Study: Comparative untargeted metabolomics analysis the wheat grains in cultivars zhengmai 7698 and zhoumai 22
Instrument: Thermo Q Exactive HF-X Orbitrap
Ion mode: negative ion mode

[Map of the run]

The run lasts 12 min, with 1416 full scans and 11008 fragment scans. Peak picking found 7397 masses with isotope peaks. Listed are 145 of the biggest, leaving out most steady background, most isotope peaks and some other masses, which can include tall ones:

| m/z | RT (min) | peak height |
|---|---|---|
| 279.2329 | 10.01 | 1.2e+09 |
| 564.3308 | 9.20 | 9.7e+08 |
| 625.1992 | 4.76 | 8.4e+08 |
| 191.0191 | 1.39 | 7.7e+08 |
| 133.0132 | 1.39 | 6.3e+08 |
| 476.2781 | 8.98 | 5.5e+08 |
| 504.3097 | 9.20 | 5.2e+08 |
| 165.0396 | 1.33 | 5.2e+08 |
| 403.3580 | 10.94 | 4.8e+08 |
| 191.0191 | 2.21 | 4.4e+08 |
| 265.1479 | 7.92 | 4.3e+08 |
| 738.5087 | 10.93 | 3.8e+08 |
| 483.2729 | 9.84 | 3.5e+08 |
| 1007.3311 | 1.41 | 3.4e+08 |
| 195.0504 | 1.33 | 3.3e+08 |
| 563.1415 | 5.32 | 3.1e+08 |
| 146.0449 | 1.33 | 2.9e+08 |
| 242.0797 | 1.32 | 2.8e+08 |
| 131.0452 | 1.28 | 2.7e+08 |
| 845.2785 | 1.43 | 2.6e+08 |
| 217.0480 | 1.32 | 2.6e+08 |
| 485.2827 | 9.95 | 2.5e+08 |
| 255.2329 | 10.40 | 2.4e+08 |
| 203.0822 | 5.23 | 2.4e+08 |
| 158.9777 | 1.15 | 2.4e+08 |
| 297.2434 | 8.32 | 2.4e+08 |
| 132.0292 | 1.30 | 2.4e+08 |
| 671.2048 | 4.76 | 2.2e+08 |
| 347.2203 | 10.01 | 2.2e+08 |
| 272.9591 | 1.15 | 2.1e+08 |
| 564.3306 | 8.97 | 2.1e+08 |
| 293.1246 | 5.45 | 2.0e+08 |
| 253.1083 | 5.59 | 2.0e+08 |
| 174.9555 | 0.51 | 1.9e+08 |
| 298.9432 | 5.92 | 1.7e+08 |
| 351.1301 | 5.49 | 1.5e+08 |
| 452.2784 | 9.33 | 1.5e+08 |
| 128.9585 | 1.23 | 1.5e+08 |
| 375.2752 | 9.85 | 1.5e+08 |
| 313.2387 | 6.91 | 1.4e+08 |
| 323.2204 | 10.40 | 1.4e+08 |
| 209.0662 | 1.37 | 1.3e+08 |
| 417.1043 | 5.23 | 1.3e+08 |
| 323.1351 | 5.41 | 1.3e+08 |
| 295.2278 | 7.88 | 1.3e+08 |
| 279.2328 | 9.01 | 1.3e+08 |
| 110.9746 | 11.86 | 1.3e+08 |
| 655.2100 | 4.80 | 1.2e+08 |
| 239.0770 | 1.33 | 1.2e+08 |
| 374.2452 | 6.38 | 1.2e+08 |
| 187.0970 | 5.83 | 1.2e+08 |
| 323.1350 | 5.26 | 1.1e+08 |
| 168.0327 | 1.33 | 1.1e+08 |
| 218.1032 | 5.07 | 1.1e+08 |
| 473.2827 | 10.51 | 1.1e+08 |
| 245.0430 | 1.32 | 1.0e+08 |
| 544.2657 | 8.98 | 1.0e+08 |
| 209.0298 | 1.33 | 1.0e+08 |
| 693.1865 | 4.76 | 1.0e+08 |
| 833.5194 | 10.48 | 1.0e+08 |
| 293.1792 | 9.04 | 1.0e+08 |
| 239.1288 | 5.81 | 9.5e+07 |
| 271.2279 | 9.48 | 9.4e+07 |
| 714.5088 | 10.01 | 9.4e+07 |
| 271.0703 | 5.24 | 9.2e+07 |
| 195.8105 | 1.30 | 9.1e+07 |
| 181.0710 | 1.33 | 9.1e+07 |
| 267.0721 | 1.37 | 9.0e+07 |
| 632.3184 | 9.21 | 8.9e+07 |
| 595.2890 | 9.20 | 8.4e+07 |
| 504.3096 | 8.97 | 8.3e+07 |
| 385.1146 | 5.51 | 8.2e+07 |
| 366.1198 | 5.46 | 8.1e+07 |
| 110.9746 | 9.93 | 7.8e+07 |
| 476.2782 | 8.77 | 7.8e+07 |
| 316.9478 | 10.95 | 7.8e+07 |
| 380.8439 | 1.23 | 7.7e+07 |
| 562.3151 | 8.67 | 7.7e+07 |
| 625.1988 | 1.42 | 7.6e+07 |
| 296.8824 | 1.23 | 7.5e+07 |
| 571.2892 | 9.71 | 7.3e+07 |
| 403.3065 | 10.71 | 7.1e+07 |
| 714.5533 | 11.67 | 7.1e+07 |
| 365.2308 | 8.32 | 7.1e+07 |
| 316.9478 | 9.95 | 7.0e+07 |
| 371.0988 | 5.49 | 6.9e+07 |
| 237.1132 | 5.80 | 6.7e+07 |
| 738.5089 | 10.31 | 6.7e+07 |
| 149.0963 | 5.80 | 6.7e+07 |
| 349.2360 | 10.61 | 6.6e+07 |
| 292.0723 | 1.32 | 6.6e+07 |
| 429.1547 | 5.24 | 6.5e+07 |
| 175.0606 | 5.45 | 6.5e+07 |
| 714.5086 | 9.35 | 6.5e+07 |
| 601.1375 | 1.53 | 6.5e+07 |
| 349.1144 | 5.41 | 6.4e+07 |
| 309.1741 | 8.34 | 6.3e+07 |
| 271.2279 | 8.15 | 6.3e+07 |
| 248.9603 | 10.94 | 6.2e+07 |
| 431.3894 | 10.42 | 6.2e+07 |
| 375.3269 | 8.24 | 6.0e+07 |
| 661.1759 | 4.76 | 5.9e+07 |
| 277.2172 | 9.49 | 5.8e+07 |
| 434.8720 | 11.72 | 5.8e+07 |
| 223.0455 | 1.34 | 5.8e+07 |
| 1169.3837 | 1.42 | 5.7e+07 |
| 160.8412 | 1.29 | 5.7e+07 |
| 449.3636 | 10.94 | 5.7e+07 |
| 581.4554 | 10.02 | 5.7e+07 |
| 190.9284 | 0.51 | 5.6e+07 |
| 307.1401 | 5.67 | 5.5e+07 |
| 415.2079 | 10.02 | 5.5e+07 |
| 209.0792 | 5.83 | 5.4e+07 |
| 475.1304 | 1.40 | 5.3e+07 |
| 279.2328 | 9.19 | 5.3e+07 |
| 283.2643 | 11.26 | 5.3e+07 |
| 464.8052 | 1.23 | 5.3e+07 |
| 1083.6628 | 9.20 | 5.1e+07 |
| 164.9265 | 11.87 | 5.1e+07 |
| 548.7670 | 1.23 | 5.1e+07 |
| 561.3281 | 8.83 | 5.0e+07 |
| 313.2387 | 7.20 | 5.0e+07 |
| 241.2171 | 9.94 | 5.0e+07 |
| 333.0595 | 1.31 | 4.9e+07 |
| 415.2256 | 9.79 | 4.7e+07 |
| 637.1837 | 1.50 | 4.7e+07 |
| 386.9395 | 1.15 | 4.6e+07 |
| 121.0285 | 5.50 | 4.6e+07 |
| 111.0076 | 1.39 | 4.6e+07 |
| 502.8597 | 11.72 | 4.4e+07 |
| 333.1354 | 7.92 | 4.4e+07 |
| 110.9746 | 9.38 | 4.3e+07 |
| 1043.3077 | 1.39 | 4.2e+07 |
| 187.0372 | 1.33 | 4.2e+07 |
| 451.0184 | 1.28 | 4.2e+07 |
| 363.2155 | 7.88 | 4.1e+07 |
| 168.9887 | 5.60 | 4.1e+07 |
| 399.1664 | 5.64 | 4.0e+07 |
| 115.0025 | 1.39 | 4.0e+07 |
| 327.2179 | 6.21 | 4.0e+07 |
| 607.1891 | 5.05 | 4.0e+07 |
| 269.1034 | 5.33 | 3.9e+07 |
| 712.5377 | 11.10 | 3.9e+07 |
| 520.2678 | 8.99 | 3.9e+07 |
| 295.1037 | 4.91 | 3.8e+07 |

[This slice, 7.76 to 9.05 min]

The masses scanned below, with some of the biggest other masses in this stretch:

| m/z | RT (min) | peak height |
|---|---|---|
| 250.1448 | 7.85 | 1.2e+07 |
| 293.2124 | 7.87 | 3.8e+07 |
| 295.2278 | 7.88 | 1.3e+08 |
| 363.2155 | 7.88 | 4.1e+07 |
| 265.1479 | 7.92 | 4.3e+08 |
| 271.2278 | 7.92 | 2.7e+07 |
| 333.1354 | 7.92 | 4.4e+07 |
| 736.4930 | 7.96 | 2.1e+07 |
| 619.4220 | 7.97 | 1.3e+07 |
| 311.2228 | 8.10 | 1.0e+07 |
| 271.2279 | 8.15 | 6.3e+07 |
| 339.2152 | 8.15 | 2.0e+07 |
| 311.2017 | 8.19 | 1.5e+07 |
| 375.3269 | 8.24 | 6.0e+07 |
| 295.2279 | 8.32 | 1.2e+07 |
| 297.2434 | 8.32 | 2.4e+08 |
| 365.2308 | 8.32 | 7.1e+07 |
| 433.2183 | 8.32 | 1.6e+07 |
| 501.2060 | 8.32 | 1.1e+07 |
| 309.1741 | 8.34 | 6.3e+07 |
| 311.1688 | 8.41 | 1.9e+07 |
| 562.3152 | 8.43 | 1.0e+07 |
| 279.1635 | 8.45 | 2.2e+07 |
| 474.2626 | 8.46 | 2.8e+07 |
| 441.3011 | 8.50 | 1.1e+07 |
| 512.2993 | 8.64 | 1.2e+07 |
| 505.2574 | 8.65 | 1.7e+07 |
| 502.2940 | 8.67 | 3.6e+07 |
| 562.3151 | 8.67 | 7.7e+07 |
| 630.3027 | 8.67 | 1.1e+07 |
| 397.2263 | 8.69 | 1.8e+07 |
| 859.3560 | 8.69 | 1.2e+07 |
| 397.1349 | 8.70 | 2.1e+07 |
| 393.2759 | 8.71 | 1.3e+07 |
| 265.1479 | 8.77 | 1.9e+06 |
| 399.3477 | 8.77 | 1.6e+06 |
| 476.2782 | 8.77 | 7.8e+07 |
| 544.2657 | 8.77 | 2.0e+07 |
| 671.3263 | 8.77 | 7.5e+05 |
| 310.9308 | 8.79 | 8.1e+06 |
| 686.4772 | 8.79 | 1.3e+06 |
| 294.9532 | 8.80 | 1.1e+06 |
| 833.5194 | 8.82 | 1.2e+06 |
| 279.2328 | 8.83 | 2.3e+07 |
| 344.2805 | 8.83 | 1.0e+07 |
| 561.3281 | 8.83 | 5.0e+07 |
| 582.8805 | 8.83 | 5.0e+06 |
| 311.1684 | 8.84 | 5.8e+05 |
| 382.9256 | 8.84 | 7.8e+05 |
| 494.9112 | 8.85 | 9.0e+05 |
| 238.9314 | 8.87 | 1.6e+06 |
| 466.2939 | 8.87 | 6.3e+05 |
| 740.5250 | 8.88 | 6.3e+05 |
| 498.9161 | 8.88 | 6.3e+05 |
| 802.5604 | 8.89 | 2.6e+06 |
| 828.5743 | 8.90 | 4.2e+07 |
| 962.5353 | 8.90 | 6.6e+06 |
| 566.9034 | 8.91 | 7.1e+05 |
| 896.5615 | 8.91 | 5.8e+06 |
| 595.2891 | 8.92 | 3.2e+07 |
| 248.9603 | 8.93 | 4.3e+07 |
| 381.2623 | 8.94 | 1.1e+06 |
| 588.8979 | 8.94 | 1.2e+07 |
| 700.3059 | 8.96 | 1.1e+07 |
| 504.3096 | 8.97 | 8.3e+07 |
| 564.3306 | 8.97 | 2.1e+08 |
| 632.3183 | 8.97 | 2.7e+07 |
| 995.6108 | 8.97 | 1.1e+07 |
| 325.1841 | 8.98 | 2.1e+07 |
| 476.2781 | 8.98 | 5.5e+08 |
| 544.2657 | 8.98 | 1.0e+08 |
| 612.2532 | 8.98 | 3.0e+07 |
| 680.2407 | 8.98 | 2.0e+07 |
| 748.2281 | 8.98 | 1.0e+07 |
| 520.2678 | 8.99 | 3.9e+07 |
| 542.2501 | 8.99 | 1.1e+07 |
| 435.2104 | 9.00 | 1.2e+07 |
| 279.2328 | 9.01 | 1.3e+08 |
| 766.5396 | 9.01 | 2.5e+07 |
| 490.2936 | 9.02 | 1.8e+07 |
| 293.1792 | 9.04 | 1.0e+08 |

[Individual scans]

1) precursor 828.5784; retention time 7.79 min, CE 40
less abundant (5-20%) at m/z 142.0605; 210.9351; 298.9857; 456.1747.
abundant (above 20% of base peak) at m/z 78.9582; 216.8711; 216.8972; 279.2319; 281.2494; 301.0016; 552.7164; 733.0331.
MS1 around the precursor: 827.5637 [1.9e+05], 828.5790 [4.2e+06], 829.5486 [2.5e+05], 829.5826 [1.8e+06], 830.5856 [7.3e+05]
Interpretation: Best ion formula, uncertain: C45H83NO10P-.

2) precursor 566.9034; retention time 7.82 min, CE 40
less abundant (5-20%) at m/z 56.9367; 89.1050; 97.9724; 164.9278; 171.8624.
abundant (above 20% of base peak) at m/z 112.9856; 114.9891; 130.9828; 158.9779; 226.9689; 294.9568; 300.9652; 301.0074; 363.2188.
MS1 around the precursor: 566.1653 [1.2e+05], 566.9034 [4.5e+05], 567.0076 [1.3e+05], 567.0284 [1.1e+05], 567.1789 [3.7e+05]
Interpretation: Reads as inorganic or metal-containing ion. A better scan would help confirm this. Estimated probability 0.78. The spectrum may be mixed.

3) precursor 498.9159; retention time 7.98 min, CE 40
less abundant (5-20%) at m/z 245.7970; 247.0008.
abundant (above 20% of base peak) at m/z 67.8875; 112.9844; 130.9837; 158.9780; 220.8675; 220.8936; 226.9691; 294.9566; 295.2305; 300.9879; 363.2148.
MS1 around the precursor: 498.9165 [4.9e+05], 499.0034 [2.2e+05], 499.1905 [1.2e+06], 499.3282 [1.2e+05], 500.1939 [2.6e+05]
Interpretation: Reads as inorganic or metal-containing ion. Estimated probability 0.65. The spectrum may be mixed.

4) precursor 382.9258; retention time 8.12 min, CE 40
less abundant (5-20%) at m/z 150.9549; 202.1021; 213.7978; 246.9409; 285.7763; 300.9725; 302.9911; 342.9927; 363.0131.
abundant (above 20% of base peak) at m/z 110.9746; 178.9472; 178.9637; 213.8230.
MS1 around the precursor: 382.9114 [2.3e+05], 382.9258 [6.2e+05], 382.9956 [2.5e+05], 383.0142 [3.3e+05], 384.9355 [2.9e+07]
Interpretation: Reads as inorganic or metal-containing ion. Estimated probability 0.65. The spectrum may be mixed.

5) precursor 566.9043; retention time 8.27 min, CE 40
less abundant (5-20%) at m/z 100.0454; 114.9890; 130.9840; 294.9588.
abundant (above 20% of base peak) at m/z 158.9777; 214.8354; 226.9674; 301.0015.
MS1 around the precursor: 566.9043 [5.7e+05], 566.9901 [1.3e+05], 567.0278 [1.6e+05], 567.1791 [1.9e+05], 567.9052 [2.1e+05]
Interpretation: Reads as inorganic or metal-containing ion. Estimated probability 0.65.

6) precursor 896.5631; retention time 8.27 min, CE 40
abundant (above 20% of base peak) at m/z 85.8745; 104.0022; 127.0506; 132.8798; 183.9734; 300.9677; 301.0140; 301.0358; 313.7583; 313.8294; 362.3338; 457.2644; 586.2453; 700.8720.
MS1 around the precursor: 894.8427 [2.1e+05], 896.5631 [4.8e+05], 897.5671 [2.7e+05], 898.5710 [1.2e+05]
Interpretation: Best ion formula, uncertain: C46H84NNaO12P-. Another ion of the same compound would help confirm this.

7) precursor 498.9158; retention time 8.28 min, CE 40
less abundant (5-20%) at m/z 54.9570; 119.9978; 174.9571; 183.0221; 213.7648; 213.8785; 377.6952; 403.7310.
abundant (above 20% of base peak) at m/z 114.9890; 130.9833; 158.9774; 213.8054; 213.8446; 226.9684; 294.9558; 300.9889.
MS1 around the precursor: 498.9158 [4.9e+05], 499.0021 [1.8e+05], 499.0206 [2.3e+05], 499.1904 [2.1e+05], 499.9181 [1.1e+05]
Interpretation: Reads as inorganic or metal-containing ion. Estimated probability 0.80. The spectrum may be mixed.

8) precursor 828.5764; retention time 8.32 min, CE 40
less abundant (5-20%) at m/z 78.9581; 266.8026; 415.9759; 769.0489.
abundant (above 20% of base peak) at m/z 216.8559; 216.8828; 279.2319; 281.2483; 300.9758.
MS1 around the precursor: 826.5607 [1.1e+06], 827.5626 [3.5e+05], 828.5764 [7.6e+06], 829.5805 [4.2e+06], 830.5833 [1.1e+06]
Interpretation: Composition C45H83NO10P-; not identified further. A better scan would help confirm this.

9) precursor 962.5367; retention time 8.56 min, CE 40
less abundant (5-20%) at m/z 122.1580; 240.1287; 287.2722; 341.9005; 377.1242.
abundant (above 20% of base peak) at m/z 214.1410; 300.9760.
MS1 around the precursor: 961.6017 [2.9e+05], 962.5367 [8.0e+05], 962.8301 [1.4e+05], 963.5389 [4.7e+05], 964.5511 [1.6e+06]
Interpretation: Best ion formula, uncertain: C47H80NO19-. A better scan would help confirm this. Some main peaks are unassigned, so the spectrum may be mixed.

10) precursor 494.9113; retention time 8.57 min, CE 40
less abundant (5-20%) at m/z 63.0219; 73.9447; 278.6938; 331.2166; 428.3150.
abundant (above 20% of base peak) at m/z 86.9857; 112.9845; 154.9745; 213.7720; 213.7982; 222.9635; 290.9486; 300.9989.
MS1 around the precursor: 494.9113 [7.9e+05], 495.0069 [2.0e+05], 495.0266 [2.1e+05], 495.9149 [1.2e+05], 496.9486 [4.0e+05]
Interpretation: Reads as inorganic or metal-containing ion. Estimated probability 0.65.

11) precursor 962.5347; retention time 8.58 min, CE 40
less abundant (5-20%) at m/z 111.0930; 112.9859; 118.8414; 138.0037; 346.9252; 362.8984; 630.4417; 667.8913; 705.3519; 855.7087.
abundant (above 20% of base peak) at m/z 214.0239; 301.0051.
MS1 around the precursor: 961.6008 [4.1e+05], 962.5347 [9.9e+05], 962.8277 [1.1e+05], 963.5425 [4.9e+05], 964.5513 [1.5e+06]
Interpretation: Best ion formula, uncertain: C47H80NO19-. A better scan would help confirm this. Some main peaks are unassigned, so the spectrum may be mixed.

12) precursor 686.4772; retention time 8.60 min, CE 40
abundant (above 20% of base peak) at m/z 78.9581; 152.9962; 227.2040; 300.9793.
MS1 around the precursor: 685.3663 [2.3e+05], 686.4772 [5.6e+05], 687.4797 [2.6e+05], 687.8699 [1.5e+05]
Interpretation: Best ion formula, uncertain: C37H69NO8P-.

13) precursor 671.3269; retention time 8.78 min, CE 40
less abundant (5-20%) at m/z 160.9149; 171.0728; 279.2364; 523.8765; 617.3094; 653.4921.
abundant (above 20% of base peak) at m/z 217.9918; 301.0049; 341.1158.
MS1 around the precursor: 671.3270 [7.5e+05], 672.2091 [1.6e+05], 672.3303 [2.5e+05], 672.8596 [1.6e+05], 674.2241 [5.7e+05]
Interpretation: Best ion formula, uncertain: C31H52NaO14-. Another ion of the same compound would help confirm this.

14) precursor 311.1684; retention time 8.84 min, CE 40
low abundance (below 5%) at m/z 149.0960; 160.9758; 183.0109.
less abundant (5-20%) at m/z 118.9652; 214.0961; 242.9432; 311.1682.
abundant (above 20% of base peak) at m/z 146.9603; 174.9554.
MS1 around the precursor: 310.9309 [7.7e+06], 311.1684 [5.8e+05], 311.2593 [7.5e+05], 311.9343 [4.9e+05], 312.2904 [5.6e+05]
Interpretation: Best ion formula, uncertain: C17H27O3S-. The call may need more than this one scan. Some main peaks are unassigned, so the spectrum may be mixed. The spectrum may be mixed.

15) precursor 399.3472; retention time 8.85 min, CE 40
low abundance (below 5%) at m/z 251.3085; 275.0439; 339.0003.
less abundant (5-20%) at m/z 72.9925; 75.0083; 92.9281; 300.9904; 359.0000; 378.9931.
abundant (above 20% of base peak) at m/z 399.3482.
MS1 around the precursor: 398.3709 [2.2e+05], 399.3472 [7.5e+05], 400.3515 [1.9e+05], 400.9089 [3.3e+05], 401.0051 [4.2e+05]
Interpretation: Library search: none. No formula scored well.

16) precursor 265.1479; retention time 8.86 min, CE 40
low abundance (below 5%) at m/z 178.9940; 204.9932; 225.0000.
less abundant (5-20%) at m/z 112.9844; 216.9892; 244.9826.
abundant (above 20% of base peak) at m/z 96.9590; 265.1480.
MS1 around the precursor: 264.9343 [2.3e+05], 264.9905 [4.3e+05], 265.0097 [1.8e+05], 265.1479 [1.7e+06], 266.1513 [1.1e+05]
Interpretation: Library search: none. Ranked ion formulas (unconfirmed): C12H25O4S- 0.35.

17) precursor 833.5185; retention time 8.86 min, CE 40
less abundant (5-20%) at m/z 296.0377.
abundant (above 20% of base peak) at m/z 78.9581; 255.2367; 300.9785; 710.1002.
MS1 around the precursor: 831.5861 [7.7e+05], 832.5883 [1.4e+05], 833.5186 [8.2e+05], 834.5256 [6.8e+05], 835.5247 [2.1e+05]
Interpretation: Best ion formula, uncertain: C43H78O13P-. Some main peaks are unassigned, so the spectrum may be mixed.

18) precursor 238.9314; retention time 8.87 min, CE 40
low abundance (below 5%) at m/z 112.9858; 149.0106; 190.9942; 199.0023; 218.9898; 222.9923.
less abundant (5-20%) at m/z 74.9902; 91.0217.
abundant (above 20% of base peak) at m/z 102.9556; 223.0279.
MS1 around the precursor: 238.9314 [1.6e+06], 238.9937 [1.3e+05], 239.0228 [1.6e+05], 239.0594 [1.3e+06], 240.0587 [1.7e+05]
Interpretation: Reads as salt cluster ion (C3H3O6ClNa3-). A better scan would help confirm this. Estimated probability 0.92. The spectrum may be mixed.

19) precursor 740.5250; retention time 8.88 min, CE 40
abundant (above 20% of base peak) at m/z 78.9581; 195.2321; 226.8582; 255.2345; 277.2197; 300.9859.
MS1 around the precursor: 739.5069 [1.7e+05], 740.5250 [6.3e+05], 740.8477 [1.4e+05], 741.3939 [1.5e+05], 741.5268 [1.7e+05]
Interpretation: Composition C41H75NO8P-; not identified further. A better scan would help confirm this.

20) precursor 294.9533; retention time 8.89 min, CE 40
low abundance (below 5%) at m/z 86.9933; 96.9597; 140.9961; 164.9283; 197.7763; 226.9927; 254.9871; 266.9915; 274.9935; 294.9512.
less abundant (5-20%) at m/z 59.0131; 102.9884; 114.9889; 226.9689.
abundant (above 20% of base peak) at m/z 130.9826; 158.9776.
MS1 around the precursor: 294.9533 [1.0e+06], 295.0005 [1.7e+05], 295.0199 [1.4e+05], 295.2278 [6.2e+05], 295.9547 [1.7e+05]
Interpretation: Reads as inorganic or metal-containing ion. Estimated probability 0.80.

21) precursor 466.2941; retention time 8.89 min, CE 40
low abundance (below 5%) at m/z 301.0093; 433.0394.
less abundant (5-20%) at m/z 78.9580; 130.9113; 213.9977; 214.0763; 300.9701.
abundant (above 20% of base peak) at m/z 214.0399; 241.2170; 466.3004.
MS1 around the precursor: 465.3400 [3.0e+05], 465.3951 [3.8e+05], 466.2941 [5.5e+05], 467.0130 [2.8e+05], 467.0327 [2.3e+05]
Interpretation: Best ion formula, uncertain: C22H45NO7P-. The spectrum may be mixed.

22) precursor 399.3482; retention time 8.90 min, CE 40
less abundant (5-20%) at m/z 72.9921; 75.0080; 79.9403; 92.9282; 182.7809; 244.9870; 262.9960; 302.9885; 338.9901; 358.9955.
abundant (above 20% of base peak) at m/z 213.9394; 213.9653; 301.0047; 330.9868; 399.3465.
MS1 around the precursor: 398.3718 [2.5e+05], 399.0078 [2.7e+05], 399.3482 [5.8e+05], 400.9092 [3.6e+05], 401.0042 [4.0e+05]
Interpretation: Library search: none. No formula scored well. The spectrum may be mixed.

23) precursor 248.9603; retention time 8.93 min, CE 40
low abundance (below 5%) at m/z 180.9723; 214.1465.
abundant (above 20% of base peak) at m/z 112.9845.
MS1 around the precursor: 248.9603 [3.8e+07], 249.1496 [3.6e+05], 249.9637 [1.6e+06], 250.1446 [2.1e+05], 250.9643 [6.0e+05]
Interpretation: Reads as inorganic or metal-containing ion. Estimated probability 0.65.

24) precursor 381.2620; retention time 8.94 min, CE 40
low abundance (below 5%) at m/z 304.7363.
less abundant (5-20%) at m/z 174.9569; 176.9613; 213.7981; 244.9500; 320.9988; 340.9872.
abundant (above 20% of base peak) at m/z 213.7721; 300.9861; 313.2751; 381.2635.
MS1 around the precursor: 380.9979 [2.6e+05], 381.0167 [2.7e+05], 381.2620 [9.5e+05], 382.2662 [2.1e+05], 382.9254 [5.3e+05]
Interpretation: Best ion formula, uncertain: C20H38NaO5-. Another ion of the same compound would help confirm this.

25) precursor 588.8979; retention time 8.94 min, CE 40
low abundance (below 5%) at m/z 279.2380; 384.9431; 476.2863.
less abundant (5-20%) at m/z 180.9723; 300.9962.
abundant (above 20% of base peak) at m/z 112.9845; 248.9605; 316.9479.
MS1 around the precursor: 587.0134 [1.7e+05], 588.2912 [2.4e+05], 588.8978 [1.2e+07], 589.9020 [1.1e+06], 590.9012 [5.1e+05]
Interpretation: Reads as inorganic or metal-containing ion. Estimated probability 0.80.

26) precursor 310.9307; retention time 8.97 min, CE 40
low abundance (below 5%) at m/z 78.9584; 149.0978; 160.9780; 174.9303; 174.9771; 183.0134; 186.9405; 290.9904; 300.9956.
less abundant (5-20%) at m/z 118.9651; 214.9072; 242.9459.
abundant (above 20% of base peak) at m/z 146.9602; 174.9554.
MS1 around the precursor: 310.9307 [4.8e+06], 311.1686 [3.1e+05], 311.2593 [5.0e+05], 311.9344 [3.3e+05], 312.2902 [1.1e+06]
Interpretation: Reads as inorganic or metal-containing ion. Estimated probability 0.80.

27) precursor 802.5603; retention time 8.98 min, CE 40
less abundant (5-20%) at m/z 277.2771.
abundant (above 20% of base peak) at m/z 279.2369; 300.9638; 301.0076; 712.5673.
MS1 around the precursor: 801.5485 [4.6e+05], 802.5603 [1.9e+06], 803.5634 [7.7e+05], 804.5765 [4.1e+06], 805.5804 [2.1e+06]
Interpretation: Best ion formula, uncertain: C43H81NO10P-.

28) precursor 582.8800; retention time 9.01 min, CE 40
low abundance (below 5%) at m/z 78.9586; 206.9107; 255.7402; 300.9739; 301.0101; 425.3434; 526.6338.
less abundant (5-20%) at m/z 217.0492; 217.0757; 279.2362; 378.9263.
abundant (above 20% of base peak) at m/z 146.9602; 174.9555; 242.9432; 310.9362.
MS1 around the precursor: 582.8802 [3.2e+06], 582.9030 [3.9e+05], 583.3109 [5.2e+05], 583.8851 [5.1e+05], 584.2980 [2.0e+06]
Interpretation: Reads as inorganic or metal-containing ion. Estimated probability 0.80.

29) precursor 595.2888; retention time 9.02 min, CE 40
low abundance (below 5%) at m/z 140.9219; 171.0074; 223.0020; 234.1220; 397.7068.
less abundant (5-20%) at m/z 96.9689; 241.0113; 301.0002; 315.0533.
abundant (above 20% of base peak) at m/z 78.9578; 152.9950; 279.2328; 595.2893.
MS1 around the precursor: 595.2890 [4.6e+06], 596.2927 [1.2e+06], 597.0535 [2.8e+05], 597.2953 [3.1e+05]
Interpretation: Fragments are those of a lysophosphatidylinositol. Mass fits LPI 18:2, C27H49O12P, as [M-H]-.
Assigned peaks:
  595.2893: C27H48O12P- precursor
  152.9950: C3H6O5P-
  96.9689: H2O4P-
  78.9578: O3P-

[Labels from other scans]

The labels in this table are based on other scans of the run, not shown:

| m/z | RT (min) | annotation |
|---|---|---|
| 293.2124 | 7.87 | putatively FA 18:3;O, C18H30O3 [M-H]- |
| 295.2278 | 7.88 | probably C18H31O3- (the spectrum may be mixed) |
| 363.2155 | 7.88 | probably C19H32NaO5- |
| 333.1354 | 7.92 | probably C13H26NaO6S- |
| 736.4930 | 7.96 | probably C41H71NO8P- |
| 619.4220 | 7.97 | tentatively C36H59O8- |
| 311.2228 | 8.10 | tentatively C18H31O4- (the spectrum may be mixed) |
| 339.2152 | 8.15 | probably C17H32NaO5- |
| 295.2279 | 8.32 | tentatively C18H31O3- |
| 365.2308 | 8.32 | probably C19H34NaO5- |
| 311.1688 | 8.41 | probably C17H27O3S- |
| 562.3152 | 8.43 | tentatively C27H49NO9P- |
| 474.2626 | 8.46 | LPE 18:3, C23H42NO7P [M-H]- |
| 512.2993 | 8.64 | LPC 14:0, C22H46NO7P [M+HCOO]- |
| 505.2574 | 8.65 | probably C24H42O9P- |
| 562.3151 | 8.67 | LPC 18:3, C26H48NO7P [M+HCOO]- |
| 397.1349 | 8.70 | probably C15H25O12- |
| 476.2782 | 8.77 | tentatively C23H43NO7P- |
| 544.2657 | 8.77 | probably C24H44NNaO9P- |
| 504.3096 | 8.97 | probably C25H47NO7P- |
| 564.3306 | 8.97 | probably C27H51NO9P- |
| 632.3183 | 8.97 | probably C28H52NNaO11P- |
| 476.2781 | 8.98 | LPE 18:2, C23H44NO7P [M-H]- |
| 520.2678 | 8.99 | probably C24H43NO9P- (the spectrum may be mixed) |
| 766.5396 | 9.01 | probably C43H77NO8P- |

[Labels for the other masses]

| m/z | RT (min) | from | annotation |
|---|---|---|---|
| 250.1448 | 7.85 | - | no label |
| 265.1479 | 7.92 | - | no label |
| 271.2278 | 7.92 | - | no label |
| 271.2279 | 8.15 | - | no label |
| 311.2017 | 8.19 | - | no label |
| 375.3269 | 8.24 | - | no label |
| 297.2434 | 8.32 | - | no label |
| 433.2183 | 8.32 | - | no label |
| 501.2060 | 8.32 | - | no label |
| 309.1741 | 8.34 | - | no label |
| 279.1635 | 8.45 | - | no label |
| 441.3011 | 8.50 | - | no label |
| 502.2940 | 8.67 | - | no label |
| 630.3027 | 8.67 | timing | probably [M+HCOO+HCOONa]- of the molecule that gives 562.3151 (LPC 18:3) |
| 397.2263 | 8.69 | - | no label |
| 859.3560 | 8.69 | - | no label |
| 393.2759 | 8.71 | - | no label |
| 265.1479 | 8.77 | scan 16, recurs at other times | no label (perhaps background, or a peak's tail) |
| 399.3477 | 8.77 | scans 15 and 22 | no label |
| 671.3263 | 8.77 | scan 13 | tentatively C31H52NaO14- |
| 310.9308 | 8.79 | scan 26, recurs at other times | probably an inorganic or metal-containing ion (perhaps background, or a peak's tail) |
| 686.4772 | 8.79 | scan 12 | tentatively C37H69NO8P- |
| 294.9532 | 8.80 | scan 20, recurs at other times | probably an inorganic or metal-containing ion (perhaps background, or a peak's tail) |
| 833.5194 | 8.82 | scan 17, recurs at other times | tentatively C43H78O13P- (the spectrum may be mixed) (perhaps background, or a peak's tail) |
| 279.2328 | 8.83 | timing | probably an in-source fragment of the molecule that gives 828.5743 (tentatively C45H83NO10P-) |
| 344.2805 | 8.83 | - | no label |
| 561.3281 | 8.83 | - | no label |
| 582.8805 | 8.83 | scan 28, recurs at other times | probably an inorganic or metal-containing ion (perhaps background, or a peak's tail) |
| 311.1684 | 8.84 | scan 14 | tentatively C17H27O3S- (the spectrum may be mixed) |
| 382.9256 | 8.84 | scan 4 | probably an inorganic or metal-containing ion |
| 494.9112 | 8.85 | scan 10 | probably an inorganic or metal-containing ion |
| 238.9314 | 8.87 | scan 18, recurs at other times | probably a salt cluster ion (perhaps background, or a peak's tail) |
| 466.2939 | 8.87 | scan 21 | tentatively C22H45NO7P- (the spectrum may be mixed) |
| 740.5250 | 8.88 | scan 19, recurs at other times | probably C41H75NO8P- (perhaps background, or a peak's tail) |
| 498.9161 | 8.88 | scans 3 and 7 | probably an inorganic or metal-containing ion |
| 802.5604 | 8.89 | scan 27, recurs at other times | tentatively C43H81NO10P- (perhaps background, or a peak's tail) |
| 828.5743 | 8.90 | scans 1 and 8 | tentatively C45H83NO10P- |
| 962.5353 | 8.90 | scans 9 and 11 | tentatively C47H80NO19- (the spectrum may be mixed) |
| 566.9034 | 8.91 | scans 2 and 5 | probably an inorganic or metal-containing ion |
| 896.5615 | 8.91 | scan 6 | tentatively C46H84NNaO12P- |
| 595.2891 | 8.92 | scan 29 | LPI 18:2, C27H49O12P [M-H]- |
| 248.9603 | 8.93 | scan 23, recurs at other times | probably an inorganic or metal-containing ion (perhaps background, or a peak's tail) |
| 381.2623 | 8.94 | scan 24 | tentatively C20H38NaO5- |
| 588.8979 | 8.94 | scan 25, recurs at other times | probably an inorganic or metal-containing ion (perhaps background, or a peak's tail) |
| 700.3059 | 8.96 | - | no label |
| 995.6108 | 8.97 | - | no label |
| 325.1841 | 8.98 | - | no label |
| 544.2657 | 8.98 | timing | probably [M-H+HCOONa]- of the molecule that gives 476.2781 (LPE 18:2) |
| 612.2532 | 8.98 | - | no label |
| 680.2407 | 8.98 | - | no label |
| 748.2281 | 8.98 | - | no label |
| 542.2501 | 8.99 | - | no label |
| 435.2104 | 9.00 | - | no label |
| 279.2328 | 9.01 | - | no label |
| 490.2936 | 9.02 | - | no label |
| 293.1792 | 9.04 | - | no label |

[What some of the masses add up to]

- At 8.67 min, 2 masses probably come from one molecule, LPC 18:3 (C26H48NO7P): 562.3151 [M+HCOO]- and 630.3027 [M+HCOO+HCOONa]-.
- At 8.98 min, 2 masses probably come from one molecule, LPE 18:2 (C23H44NO7P): 476.2781 [M-H]- and 544.2657 [M-H+HCOONa]-.